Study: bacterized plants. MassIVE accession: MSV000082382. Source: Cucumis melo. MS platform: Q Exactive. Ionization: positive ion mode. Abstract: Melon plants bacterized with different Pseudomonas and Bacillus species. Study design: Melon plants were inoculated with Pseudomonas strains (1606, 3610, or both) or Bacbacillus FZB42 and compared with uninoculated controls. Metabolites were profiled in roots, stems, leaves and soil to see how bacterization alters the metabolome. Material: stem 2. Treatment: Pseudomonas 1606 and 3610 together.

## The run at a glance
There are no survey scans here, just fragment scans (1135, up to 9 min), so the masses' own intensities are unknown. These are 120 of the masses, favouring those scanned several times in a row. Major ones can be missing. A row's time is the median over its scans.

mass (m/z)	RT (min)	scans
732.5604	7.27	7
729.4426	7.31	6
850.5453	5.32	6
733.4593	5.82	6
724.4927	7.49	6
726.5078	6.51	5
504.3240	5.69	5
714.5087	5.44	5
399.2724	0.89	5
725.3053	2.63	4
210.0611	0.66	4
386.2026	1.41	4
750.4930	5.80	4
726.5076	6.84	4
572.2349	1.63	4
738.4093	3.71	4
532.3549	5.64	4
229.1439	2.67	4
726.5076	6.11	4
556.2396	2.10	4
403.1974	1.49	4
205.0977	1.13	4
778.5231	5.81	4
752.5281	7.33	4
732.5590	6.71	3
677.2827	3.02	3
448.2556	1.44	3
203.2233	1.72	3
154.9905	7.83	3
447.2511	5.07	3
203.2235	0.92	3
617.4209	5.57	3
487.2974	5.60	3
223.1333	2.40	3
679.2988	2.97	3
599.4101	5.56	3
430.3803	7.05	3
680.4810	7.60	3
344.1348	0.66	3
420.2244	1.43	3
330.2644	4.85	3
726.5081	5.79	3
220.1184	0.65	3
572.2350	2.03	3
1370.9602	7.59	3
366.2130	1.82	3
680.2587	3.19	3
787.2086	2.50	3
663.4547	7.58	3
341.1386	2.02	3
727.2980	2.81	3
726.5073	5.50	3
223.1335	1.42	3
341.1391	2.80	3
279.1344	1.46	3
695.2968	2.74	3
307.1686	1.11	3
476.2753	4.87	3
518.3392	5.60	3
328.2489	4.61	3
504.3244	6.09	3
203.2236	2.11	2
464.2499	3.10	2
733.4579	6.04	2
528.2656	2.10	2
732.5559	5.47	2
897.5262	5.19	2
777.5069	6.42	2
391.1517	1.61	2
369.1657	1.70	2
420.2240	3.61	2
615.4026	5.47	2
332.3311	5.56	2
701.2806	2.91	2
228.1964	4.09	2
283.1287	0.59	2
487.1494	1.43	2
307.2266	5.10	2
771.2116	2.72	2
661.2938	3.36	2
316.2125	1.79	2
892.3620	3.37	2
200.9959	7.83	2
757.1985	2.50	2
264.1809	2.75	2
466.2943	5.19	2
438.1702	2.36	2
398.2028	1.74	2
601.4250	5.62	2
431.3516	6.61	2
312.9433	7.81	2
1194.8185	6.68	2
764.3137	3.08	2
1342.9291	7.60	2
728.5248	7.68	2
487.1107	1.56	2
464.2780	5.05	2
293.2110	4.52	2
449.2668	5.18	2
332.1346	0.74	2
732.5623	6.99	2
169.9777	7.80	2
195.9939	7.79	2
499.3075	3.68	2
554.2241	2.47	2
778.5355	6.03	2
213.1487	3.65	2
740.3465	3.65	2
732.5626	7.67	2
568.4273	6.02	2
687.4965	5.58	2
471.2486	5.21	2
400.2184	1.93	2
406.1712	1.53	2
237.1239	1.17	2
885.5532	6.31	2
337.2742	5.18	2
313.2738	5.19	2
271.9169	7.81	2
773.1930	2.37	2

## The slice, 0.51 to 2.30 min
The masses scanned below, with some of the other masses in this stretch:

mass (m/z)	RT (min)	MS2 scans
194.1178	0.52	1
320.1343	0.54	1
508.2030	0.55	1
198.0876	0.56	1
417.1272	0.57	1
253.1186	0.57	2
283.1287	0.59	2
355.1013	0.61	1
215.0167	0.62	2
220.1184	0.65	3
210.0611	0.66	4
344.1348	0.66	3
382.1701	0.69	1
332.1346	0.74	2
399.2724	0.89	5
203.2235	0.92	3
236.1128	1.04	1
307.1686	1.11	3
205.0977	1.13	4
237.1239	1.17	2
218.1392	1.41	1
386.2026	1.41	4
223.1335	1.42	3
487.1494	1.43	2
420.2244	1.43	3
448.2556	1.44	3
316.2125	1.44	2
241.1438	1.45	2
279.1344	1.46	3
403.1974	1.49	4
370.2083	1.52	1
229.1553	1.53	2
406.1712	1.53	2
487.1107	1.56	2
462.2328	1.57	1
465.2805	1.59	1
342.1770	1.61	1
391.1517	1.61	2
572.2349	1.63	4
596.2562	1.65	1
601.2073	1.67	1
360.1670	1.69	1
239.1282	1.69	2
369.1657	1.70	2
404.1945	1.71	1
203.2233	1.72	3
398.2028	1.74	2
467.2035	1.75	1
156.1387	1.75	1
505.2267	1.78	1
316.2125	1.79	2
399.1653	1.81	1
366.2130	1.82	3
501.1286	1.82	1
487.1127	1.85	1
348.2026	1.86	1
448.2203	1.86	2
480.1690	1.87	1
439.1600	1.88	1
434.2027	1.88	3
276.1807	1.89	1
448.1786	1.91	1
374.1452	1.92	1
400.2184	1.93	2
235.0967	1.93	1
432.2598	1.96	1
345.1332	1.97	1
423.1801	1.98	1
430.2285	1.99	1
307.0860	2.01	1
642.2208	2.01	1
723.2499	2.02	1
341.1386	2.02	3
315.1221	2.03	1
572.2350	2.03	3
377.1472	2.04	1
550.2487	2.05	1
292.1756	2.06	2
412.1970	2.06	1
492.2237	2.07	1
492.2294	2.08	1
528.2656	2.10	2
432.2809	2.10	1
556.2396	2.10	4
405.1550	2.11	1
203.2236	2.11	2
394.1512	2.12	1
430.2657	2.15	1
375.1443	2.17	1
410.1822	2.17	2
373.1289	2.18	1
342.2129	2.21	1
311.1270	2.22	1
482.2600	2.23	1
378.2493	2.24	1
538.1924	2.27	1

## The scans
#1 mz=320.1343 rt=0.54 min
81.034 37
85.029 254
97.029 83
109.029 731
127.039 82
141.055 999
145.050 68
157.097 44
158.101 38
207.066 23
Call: Ion formula C13H22NO8+; adduct and structure open. Confidence 1.00. Likely class: Organooxygen compounds.
Peak formulas, by exact mass:
85.029 C4H5O2+
97.029 C5H5O2+
109.029 C6H5O2+
127.039 C6H7O3+
141.055 C7H9O3+
145.050 C6H9O4+

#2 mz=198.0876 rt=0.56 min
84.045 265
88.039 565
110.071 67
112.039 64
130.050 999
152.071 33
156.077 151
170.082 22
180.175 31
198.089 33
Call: Ion C8H12N3O3+, likely [M+H]+ of C8H11N3O3; structure open. Confidence 0.90.
Peak formulas, by exact mass:
84.045 C4H6NO+
88.039 C3H6NO2+
110.071 C5H8N3+ (loss of C3H4O3)
112.039 C5H6NO2+ (loss of C3H6N2O)
130.050 C5H8NO3+ (loss of C3H4N2)
156.077 C6H10N3O2+ (loss of C2H2O)
198.089 C8H12N3O3+ precursor
Structure candidates for C8H11N3O3 [M+H]+, most likely first:
2-acetamido-3-pyrazol-1-ylpropanoic acid, CC(=O)NC(Cn1cccn1)C(=O)O (in silico) (11%)
none of these (89%)

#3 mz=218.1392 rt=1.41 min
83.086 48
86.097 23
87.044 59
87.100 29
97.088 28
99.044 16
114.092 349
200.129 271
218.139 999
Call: Ion formula C10H20NO4+; adduct and structure open. Confidence 0.97.
Peak formulas, by exact mass:
83.086 C6H11+
86.097 C5H12N+
87.044 C4H7O2+
99.044 C5H7O2+
114.092 C6H12NO+
200.129 C10H18NO3+ (loss of H2O)
218.139 C10H20NO4+ precursor

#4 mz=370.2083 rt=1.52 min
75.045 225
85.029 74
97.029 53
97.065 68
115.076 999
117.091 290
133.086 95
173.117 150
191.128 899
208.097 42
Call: Ion C15H32NO9+, likely [M+NH4]+ of C15H28O9; structure open. Confidence 0.94.
Peak formulas, by exact mass:
75.045 C3H7O2+
85.029 C4H5O2+
97.029 C5H5O2+
97.065 C6H9O+
115.076 C6H11O2+
117.091 C6H13O2+
133.086 C6H13O3+
173.117 C9H17O3+
191.128 C9H19O4+

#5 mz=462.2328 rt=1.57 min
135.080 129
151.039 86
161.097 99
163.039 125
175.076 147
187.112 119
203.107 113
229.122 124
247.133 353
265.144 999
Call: Ion C21H36NO10+, likely [M+NH4]+ of C21H32O10; structure open. Confidence 0.97. Likely class: Prenol lipids.
Peak formulas, by exact mass:
135.080 C9H11O+
151.039 C8H7O3+
161.097 C11H13O+
163.039 C9H7O3+
175.076 C11H11O2+
187.112 C13H15O+
203.107 C13H15O2+
229.122 C15H17O2+
247.133 C15H19O3+
265.144 C15H21O4+
Structure candidates for C21H32O10 [M+NH4]+, most likely first:
dihydrophaseic acid 4-O-glucoside, CC(C=CC1(O)C2(C)COC1(C)CC(OC1OC(CO)C(O)C(O)C1O)C2)=CC(=O)O (27%)
CC1C2(OC3OC(CO)C(O)C(O)C3O)CC34CC(=O)OC3(CC(O)C4C)C1(C)CO2 (5%)
none of these (68%)

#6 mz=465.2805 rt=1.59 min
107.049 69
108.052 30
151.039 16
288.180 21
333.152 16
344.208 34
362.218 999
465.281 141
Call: Fragments with one fitting formula: 107.049 C7H7O+. Ranked ion formulas (unconfirmed): C21H41N2O9+ 0.43. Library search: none.

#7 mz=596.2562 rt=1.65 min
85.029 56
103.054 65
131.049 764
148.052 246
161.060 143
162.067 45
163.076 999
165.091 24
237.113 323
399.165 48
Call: Ion C25H42NO15+, likely [M+NH4]+ of C25H38O15; structure open. Confidence 1.00.
Peak formulas, by exact mass:
85.029 C4H5O2+
103.054 C8H7+
131.049 C9H7O+
148.052 C9H8O2+•
161.060 C10H9O2+
163.076 C10H11O2+
237.113 C13H17O4+
399.165 C19H27O9+

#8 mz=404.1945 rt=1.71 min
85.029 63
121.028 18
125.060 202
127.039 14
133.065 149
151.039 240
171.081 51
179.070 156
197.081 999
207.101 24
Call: Fragments with one fitting formula: 125.060 C7H9O2+, 85.029 C4H5O2+. Formula: undetermined. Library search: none.

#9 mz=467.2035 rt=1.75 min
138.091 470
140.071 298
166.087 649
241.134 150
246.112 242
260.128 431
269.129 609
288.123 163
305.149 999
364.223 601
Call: Ion formula probably C22H31N2O9+. Confidence 0.62.
Peak formulas, by exact mass:
138.091 C8H12NO+
140.071 C7H10NO2+
166.087 C9H12NO2+
241.134 C15H17N2O+
246.112 C14H16NO3+
260.128 C15H18NO3+
269.129 C16H17N2O2+
288.123 C16H18NO4+
305.149 C16H21N2O4+

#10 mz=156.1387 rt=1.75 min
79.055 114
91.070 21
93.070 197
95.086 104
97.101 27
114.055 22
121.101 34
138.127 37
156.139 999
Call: Ion formula C9H18NO+; adduct and structure open. Confidence 0.99.
Peak formulas, by exact mass:
79.055 C6H7+
93.070 C7H9+
95.086 C7H11+ (loss of C2H7NO)
97.101 C7H13+ (loss of C2H5NO)
121.101 C9H13+ (loss of H2O + NH3)
138.127 C9H16N+ (loss of H2O)
156.139 C9H18NO+ precursor
Structure candidates for C9H19NO2 [M+H-H2O]+, most likely first:
9-aminononanoic acid, NCCCCCCCCC(=O)O (41%)
none of these (59%)

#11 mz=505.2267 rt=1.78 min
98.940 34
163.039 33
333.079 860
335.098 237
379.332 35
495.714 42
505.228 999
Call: Ion formula probably C21H38NaO12+. Confidence 0.77.
Peak formulas, by exact mass:
333.079 C11H18NaO10+
335.098 C13H19O10+
505.228 C21H38NaO12+ precursor
Structure candidates for C21H38O12 [M+Na]+, most likely first:
CC(C)(O)C1CCC(C)(OC2OC(COC3OCC(O)C(O)C3O)C(O)C(O)C2O)C(O)C1 (7%)
C=CC(C)(CCC(O)C(C)(C)O)OC1OC(COC2OC(CO)C(O)C2O)C(O)C(O)C1O (in silico) (4%)
none of these (89%)

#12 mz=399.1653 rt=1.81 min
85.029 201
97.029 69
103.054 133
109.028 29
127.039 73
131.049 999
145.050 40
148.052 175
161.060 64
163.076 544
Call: Tentatively COc1cc(C=CCO)ccc1OC(CO)COC1OC(CO)C(O)C(O)C1O or a related isomer (C19H28O10, [M+H-H2O]+). Confidence 0.51.
Peak formulas, by exact mass:
85.029 C4H5O2+
97.029 C5H5O2+
103.054 C8H7+
127.039 C6H7O3+
131.049 C9H7O+
148.052 C9H8O2+•
161.060 C10H9O2+
163.076 C10H11O2+
Structure candidates for C19H28O10 [M+H-H2O]+, most likely first:
COc1cc(C=CCO)ccc1OC(CO)COC1OC(CO)C(O)C(O)C1O (14%)
COc1cc(C=CCOC(CO)COC2OC(CO)C(O)C(O)C2O)ccc1O (4%)
none of these (82%)

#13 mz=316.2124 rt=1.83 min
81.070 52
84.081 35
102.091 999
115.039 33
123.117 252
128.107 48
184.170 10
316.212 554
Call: Ion C16H30NO5+, likely [M+H]+ of C16H29NO5; structure open. Confidence 0.91. Likely class: Fatty Acyls.
Peak formulas, by exact mass:
81.070 C6H9+
102.091 C5H12NO+
123.117 C9H15+
128.107 C7H14NO+
316.212 C16H30NO5+ precursor
Structure candidates for C16H29NO5 [M+H]+, most likely first:
COC(=O)CCC(=O)OCCN1C(C)(C)CC(O)CC1(C)C (11%)
CC1(C)CC(OC(=O)CCCC(=O)O)CC(C)(C)N1CCO (in silico) (3%)
COC(=O)CCC(=O)OC1CC(C)(C)N(CCO)C(C)(C)C1 (in silico) (3%)
none of these (83%)

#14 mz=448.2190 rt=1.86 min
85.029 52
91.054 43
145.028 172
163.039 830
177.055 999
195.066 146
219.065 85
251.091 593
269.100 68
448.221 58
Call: Ion formula probably C20H34NO10+. A better scan would help confirm this. Confidence 0.73.
Peak formulas, by exact mass:
85.029 C4H5O2+
91.054 C7H7+
145.028 C9H5O2+
163.039 C9H7O3+
177.055 C10H9O3+
195.066 C10H11O4+
219.065 C12H11O4+
448.221 C20H34NO10+ precursor

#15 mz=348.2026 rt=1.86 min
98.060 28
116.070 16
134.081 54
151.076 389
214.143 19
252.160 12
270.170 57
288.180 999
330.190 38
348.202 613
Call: Ion formula probably C16H30NO7+. This ion alone may not settle the call. Confidence 0.85.
Peak formulas, by exact mass:
134.081 C5H12NO3+
151.076 C9H11O2+
270.170 C14H24NO4+ (loss of C2H6O3)
288.180 C14H26NO5+ (loss of C2H4O2)
348.202 C16H30NO7+ precursor

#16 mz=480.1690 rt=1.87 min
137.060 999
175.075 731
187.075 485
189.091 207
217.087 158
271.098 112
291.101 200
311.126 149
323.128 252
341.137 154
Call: Ion formula probably C23H30NO8S+. Confidence 0.90.
Peak formulas, by exact mass:
137.060 C8H9O2+
175.075 C11H11O2+
187.075 C12H11O2+
189.091 C12H13O2+
217.087 C13H13O3+
271.098 C16H15O4+
323.128 C20H19O4+
341.137 C20H21O5+

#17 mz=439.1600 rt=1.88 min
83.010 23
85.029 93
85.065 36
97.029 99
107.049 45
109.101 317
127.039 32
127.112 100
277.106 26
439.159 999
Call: Ion formula probably C19H28NaO10+. This ion alone may not settle the call. Confidence 0.70.
Peak formulas, by exact mass:
83.010 C2H4NaO2+
85.029 C4H5O2+
85.065 C5H9O+
97.029 C5H5O2+
107.049 C7H7O+
109.101 C8H13+
127.039 C6H7O3+
127.112 C8H15O+
439.159 C19H28NaO10+ precursor

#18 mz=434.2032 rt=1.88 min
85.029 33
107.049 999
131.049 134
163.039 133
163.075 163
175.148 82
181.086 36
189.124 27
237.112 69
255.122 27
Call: Ion C19H32NO10+, likely [M+NH4]+ of C19H28O10; structure open. Confidence 0.94.
Peak formulas, by exact mass:
107.049 C7H7O+
131.049 C9H7O+
163.039 C9H7O3+
163.075 C10H11O2+
175.148 C13H19+
237.112 C13H17O4+

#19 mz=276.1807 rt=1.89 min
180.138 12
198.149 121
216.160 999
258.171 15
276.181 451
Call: Ion C13H26NO5+, likely [M+H]+ of C13H25NO5; structure open. Confidence 0.83.
Peak formulas, by exact mass:
198.149 C11H20NO2+ (loss of C2H6O3)
216.160 C11H22NO3+ (loss of C2H4O2)
276.181 C13H26NO5+ precursor

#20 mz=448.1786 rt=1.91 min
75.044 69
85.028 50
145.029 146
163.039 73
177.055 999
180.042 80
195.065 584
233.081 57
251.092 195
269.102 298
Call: Fragments with one fitting formula: 85.028 C4H5O2+, 75.044 C3H7O2+. Ranked ion formulas (unconfirmed): C23H30NO6S+ 0.37. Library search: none.

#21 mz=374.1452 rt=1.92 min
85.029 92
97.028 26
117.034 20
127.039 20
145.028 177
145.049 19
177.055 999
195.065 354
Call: Tentatively COc1cc(C=CC(=O)O)ccc1OC1OC(CO)C(O)C(O)C1O or a related isomer (C16H20O9, [M+NH4]+). Confidence 0.61.
Peak formulas, by exact mass:
85.029 C4H5O2+
145.028 C9H5O2+
177.055 C10H9O3+
195.065 C10H11O4+

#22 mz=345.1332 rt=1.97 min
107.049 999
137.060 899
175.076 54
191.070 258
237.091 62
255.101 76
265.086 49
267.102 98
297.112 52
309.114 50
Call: Ion formula C19H21O6+; adduct and structure open. Confidence 0.93.
Peak formulas, by exact mass:
107.049 C7H7O+
137.060 C8H9O2+
175.076 C11H11O2+
191.070 C11H11O3+
237.091 C16H13O2+
255.101 C16H15O3+ (loss of C3H6O3)
265.086 C17H13O3+
267.102 C17H15O3+ (loss of C2H6O3)
297.112 C18H17O4+ (loss of CH4O2)
309.114 C19H17O4+ (loss of 2 H2O)

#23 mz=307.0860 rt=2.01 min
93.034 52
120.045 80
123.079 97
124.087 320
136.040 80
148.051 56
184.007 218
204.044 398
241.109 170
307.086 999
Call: Likely Cc1cc(C)nc(NS(=O)(=O)c2ccc(NC=O)cc2)n1 (C13H14N4O3S, [M+H]+). Confidence 0.73. Likely class: Benzene and substituted derivatives.
Peak formulas, by exact mass:
93.034 C6H5O+
120.045 C7H6NO+
123.079 C6H9N3+•
124.087 C6H10N3+
136.040 C7H6NO2+
148.051 C7H6N3O+
184.007 C7H6NO3S+
204.044 C6H10N3O3S+
241.109 C13H13N4O+ (loss of H2O2S)
307.086 C13H15N4O3S+ precursor
Structure candidates for C13H14N4O3S [M+H]+, most likely first:
Cc1cc(C)nc(NS(=O)(=O)c2ccc(NC=O)cc2)n1 (73%)
none of these (27%)

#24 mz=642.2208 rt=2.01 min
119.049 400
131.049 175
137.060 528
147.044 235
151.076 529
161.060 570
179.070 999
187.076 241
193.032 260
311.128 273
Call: Ion formula C29H40NO13S+; adduct and structure open. Confidence 0.92.
Peak formulas, by exact mass:
119.049 C8H7O+
131.049 C9H7O+
137.060 C8H9O2+
147.044 C9H7O2+
151.076 C9H11O2+
161.060 C10H9O2+
179.070 C10H11O3+
187.076 C12H11O2+
193.032 C10H9O2S+
311.128 C19H19O4+

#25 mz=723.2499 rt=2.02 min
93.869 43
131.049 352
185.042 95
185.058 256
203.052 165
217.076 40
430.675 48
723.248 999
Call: Ion formula probably C32H44NaO17+. A better scan would help confirm this. Confidence 0.80.
Peak formulas, by exact mass:
131.049 C9H7O+
185.042 C6H10NaO5+
185.058 C10H10NaO2+
203.052 C6H12NaO6+
723.248 C32H44NaO17+ precursor

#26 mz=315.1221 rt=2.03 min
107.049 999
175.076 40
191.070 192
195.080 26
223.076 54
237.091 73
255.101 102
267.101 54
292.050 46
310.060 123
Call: Ion formula probably C18H19O5+. Confidence 0.68.
Peak formulas, by exact mass:
107.049 C7H7O+
175.076 C11H11O2+
191.070 C11H11O3+
223.076 C15H11O2+ (loss of C3H8O3)
237.091 C16H13O2+ (loss of C2H6O3)
255.101 C16H15O3+ (loss of C2H4O2)
267.101 C17H15O3+ (loss of CH4O2)

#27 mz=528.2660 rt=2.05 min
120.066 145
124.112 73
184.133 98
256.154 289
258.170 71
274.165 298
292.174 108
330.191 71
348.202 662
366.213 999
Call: Ion C22H42NO13+, likely [M+H]+ of C22H41NO13; structure open. Confidence 0.84.
Peak formulas, by exact mass:
120.066 C4H10NO3+
124.112 C8H14N+
184.133 C10H18NO2+
256.154 C13H22NO4+
258.170 C13H24NO4+
274.165 C13H24NO5+
330.191 C16H28NO6+
348.202 C16H30NO7+
366.213 C16H32NO8+

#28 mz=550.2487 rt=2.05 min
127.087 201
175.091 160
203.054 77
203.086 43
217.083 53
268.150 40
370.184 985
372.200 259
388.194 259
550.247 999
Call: Elutes with scan 27, and together they fit one molecule, C22H41NO13, as [M+H]+ there and [M+Na]+ here. So this ion is probably C22H41NNaO13+.
Peak formulas, by exact mass:
203.054 C6H12NaO6+
203.086 C16H11+
370.184 C16H29NNaO7+
372.200 C16H31NNaO7+
388.194 C16H31NNaO8+
550.247 C22H41NNaO13+ precursor

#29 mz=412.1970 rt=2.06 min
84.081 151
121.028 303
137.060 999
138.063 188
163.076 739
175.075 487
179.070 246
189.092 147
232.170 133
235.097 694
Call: Ion C20H30NO8+, likely [M+NH4]+ of C20H26O8; structure open. Confidence 0.92.
Peak formulas, by exact mass:
121.028 C7H5O2+
137.060 C8H9O2+
163.076 C10H11O2+
175.075 C11H11O2+
179.070 C10H11O3+
189.092 C12H13O2+
232.170 C15H22NO+
235.097 C13H15O4+

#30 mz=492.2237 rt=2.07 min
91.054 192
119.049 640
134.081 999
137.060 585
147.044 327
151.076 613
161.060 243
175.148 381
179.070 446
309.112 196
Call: Ranked ion formulas (unconfirmed): C25H34NO9+ 0.85. If right, neutral C25H30O9, [M+NH4]+. Assuming C25H34NO9+: assigned ions: 179.070 C10H11O3+, 175.148 C13H19+, 161.060 C10H9O2+, 151.076 C9H11O2+, 147.044 C9H7O2+, 137.060 C8H9O2+, 119.049 C8H7O+, 91.054 C7H7+. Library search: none.

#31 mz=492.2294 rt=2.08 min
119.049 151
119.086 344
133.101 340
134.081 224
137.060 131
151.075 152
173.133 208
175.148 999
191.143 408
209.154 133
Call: Ranked ion formulas (unconfirmed): C18H38NO14+ 0.63. If right, neutral C18H34O14, [M+NH4]+. Assuming C18H38NO14+: fragment formulas: 209.154 C13H21O2+, 191.143 C13H19O+, 175.148 C13H19+, 173.133 C13H17+, 151.075 C9H11O2+, 137.060 C8H9O2+, 133.101 C10H13+, 119.086 C9H11+, 119.049 C8H7O+. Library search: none.

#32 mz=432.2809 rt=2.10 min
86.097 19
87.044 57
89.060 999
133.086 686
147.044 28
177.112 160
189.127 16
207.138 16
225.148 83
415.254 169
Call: Likely Nonaethylene glycol, OCCOCCOCCOCCOCCOCCOCCOCCOCCO (C18H38O10, [M+NH4]+). Confidence 0.88. Likely class: Organooxygen compounds.
Peak formulas, by exact mass:
87.044 C4H7O2+
89.060 C4H9O2+
133.086 C6H13O3+
177.112 C8H17O4+
225.148 C13H21O3+
415.254 C18H39O10+ (loss of NH3)
Structure candidates for C18H38O10 [M+NH4]+, most likely first:
Nonaethylene glycol, OCCOCCOCCOCCOCCOCCOCCOCCOCCO (88%)
none of these (12%)

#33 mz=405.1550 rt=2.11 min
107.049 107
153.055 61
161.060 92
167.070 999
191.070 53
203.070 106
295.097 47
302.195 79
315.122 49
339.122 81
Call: Ion formula C21H25O8+; adduct and structure open. Confidence 1.00.
Peak formulas, by exact mass:
107.049 C7H7O+
153.055 C8H9O3+
161.060 C10H9O2+
167.070 C9H11O3+
191.070 C11H11O3+
203.070 C12H11O3+
295.097 C18H15O4+
339.122 C20H19O5+

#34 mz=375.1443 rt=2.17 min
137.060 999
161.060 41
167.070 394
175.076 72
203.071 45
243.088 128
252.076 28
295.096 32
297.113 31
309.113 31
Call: Ion formula C20H23O7+; adduct and structure open. Confidence 0.99.
Peak formulas, by exact mass:
137.060 C8H9O2+
161.060 C10H9O2+
167.070 C9H11O3+
175.076 C11H11O2+
203.071 C12H11O3+
Structure candidates for C20H22O7 [M+H]+, most likely first:
Nortrachelogenin, COc1cc(CC2COC(=O)C2(O)Cc2ccc(O)c(OC)c2)ccc1O (6%)
COc1cc(C2OCC3(OC3c3ccc(O)c(OC)c3)C2CO)ccc1O (4%)
none of these (90%)

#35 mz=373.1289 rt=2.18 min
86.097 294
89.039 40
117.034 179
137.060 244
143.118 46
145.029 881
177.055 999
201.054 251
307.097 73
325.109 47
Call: Fragments with one fitting formula: 86.097 C5H12N+. Formula: undetermined. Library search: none.

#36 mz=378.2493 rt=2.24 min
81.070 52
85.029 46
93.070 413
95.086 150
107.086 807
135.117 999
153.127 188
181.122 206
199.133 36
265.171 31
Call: Ion C18H36NO7+, likely [M+NH4]+ of C18H32O7; structure open. Confidence 0.97.
Peak formulas, by exact mass:
81.070 C6H9+
85.029 C4H5O2+
93.070 C7H9+
95.086 C7H11+
107.086 C8H11+
135.117 C10H15+
153.127 C10H17O+
181.122 C11H17O2+

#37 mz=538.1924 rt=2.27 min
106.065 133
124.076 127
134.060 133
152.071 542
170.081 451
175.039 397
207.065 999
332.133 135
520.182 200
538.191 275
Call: Ion formula C25H32NO12+; adduct and structure open. Confidence 1.00.
Peak formulas, by exact mass:
106.065 C7H8N+
124.076 C7H10NO+
134.060 C8H8NO+
152.071 C8H10NO2+
170.081 C8H12NO3+
175.039 C10H7O3+
207.065 C11H11O4+
520.182 C25H30NO11+ (loss of H2O)
538.191 C25H32NO12+ precursor

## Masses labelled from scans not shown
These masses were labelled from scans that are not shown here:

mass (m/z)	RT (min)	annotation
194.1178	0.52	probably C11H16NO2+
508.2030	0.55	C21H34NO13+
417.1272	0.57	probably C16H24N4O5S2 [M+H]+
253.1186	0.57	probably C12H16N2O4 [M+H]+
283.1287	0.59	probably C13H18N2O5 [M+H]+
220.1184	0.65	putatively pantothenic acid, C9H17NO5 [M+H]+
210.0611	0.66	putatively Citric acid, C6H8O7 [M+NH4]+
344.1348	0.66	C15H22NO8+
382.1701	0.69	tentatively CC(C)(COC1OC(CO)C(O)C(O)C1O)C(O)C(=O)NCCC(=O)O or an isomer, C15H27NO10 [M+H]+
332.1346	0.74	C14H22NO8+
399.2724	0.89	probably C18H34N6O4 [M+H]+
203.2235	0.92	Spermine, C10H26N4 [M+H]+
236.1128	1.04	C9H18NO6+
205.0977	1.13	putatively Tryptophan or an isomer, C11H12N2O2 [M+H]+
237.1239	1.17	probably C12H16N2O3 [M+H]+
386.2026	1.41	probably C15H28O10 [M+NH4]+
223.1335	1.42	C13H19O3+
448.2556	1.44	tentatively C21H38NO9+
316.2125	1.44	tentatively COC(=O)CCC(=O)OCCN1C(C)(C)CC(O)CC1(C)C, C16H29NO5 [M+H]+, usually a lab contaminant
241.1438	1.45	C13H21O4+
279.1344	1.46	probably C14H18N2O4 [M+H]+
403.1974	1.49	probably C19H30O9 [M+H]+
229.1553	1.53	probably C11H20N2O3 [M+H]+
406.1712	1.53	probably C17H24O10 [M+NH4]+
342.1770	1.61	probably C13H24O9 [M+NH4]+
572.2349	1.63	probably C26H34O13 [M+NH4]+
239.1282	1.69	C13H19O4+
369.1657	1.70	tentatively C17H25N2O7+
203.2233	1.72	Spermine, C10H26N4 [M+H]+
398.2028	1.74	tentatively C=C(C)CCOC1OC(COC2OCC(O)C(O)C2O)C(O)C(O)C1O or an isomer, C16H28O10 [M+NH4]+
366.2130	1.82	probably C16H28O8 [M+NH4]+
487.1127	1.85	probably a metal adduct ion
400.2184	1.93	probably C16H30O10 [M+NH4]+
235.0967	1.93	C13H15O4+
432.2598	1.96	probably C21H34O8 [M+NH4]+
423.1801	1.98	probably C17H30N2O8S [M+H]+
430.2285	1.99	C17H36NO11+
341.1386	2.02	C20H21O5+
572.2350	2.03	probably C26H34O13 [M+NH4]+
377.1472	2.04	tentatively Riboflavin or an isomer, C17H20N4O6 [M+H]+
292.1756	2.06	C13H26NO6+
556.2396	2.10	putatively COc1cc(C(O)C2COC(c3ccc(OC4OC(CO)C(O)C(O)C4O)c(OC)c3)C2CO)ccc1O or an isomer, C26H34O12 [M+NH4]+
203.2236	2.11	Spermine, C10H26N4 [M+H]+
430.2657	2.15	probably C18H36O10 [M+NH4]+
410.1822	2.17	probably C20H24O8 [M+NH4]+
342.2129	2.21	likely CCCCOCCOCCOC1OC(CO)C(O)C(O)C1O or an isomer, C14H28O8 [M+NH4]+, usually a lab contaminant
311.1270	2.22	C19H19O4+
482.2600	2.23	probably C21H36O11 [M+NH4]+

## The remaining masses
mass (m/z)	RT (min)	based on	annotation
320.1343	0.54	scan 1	C13H22NO8+
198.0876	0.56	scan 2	probably C8H11N3O3 [M+H]+
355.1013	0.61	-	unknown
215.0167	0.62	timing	probably [M+Na]+ of the molecule that gives 210.0611 (putatively Citric acid)
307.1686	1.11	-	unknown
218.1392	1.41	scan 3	C10H20NO4+
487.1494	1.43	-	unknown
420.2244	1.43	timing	probably [M+NH4]+ of the molecule that gives 403.1974 (C19H30O9)
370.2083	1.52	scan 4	probably C15H28O9 [M+NH4]+
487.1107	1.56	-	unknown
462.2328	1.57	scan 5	probably C21H32O10 [M+NH4]+
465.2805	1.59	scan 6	unknown
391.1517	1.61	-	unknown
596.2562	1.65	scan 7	probably C25H38O15 [M+NH4]+
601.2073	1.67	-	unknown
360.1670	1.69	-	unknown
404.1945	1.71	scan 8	unknown
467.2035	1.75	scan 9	tentatively C22H31N2O9+
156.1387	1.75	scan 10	C9H18NO+
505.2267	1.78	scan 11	tentatively C21H38NaO12+
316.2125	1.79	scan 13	probably C16H29NO5 [M+H]+
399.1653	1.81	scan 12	tentatively COc1cc(C=CCO)ccc1OC(CO)COC1OC(CO)C(O)C(O)C1O or an isomer, C19H28O10 [M+H-H2O]+
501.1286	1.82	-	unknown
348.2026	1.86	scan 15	tentatively C16H30NO7+
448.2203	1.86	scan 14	tentatively C20H34NO10+
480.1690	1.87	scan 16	tentatively C23H30NO8S+
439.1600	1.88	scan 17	tentatively C19H28NaO10+
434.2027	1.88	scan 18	probably C19H28O10 [M+NH4]+
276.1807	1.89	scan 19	probably C13H25NO5 [M+H]+
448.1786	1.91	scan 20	unknown
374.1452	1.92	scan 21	tentatively COc1cc(C=CC(=O)O)ccc1OC1OC(CO)C(O)C(O)C1O or an isomer, C16H20O9 [M+NH4]+
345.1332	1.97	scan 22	C19H21O6+
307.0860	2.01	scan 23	likely Cc1cc(C)nc(NS(=O)(=O)c2ccc(NC=O)cc2)n1, C13H14N4O3S [M+H]+
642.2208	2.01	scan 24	C29H40NO13S+
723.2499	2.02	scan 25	tentatively C32H44NaO17+
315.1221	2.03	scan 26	tentatively C18H19O5+
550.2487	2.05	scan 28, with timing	probably [M+Na]+ of the molecule that gives 528.2656 (C22H41NO13)
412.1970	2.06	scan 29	probably C20H26O8 [M+NH4]+
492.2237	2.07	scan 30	unknown
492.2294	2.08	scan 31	unknown
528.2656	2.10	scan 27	probably C22H41NO13 [M+H]+
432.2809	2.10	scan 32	likely Nonaethylene glycol, C18H38O10 [M+NH4]+, usually a lab contaminant
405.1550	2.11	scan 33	C21H25O8+
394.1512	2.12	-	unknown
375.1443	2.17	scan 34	C20H23O7+
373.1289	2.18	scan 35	unknown
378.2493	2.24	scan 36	probably C18H32O7 [M+NH4]+
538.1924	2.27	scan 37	C25H32NO12+

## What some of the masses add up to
- At 0.66 min, 2 masses probably come from one molecule, putatively Citric acid (C6H8O7): 210.0611 [M+NH4]+ and 215.0167 [M+Na]+.
- At 1.49 min, 2 masses probably come from one molecule, C19H30O9: 403.1974 [M+H]+ and 420.2244 [M+NH4]+.
- At 2.10 min, 2 masses probably come from one molecule, C22H41NO13: 528.2656 [M+H]+ and 550.2487 [M+Na]+.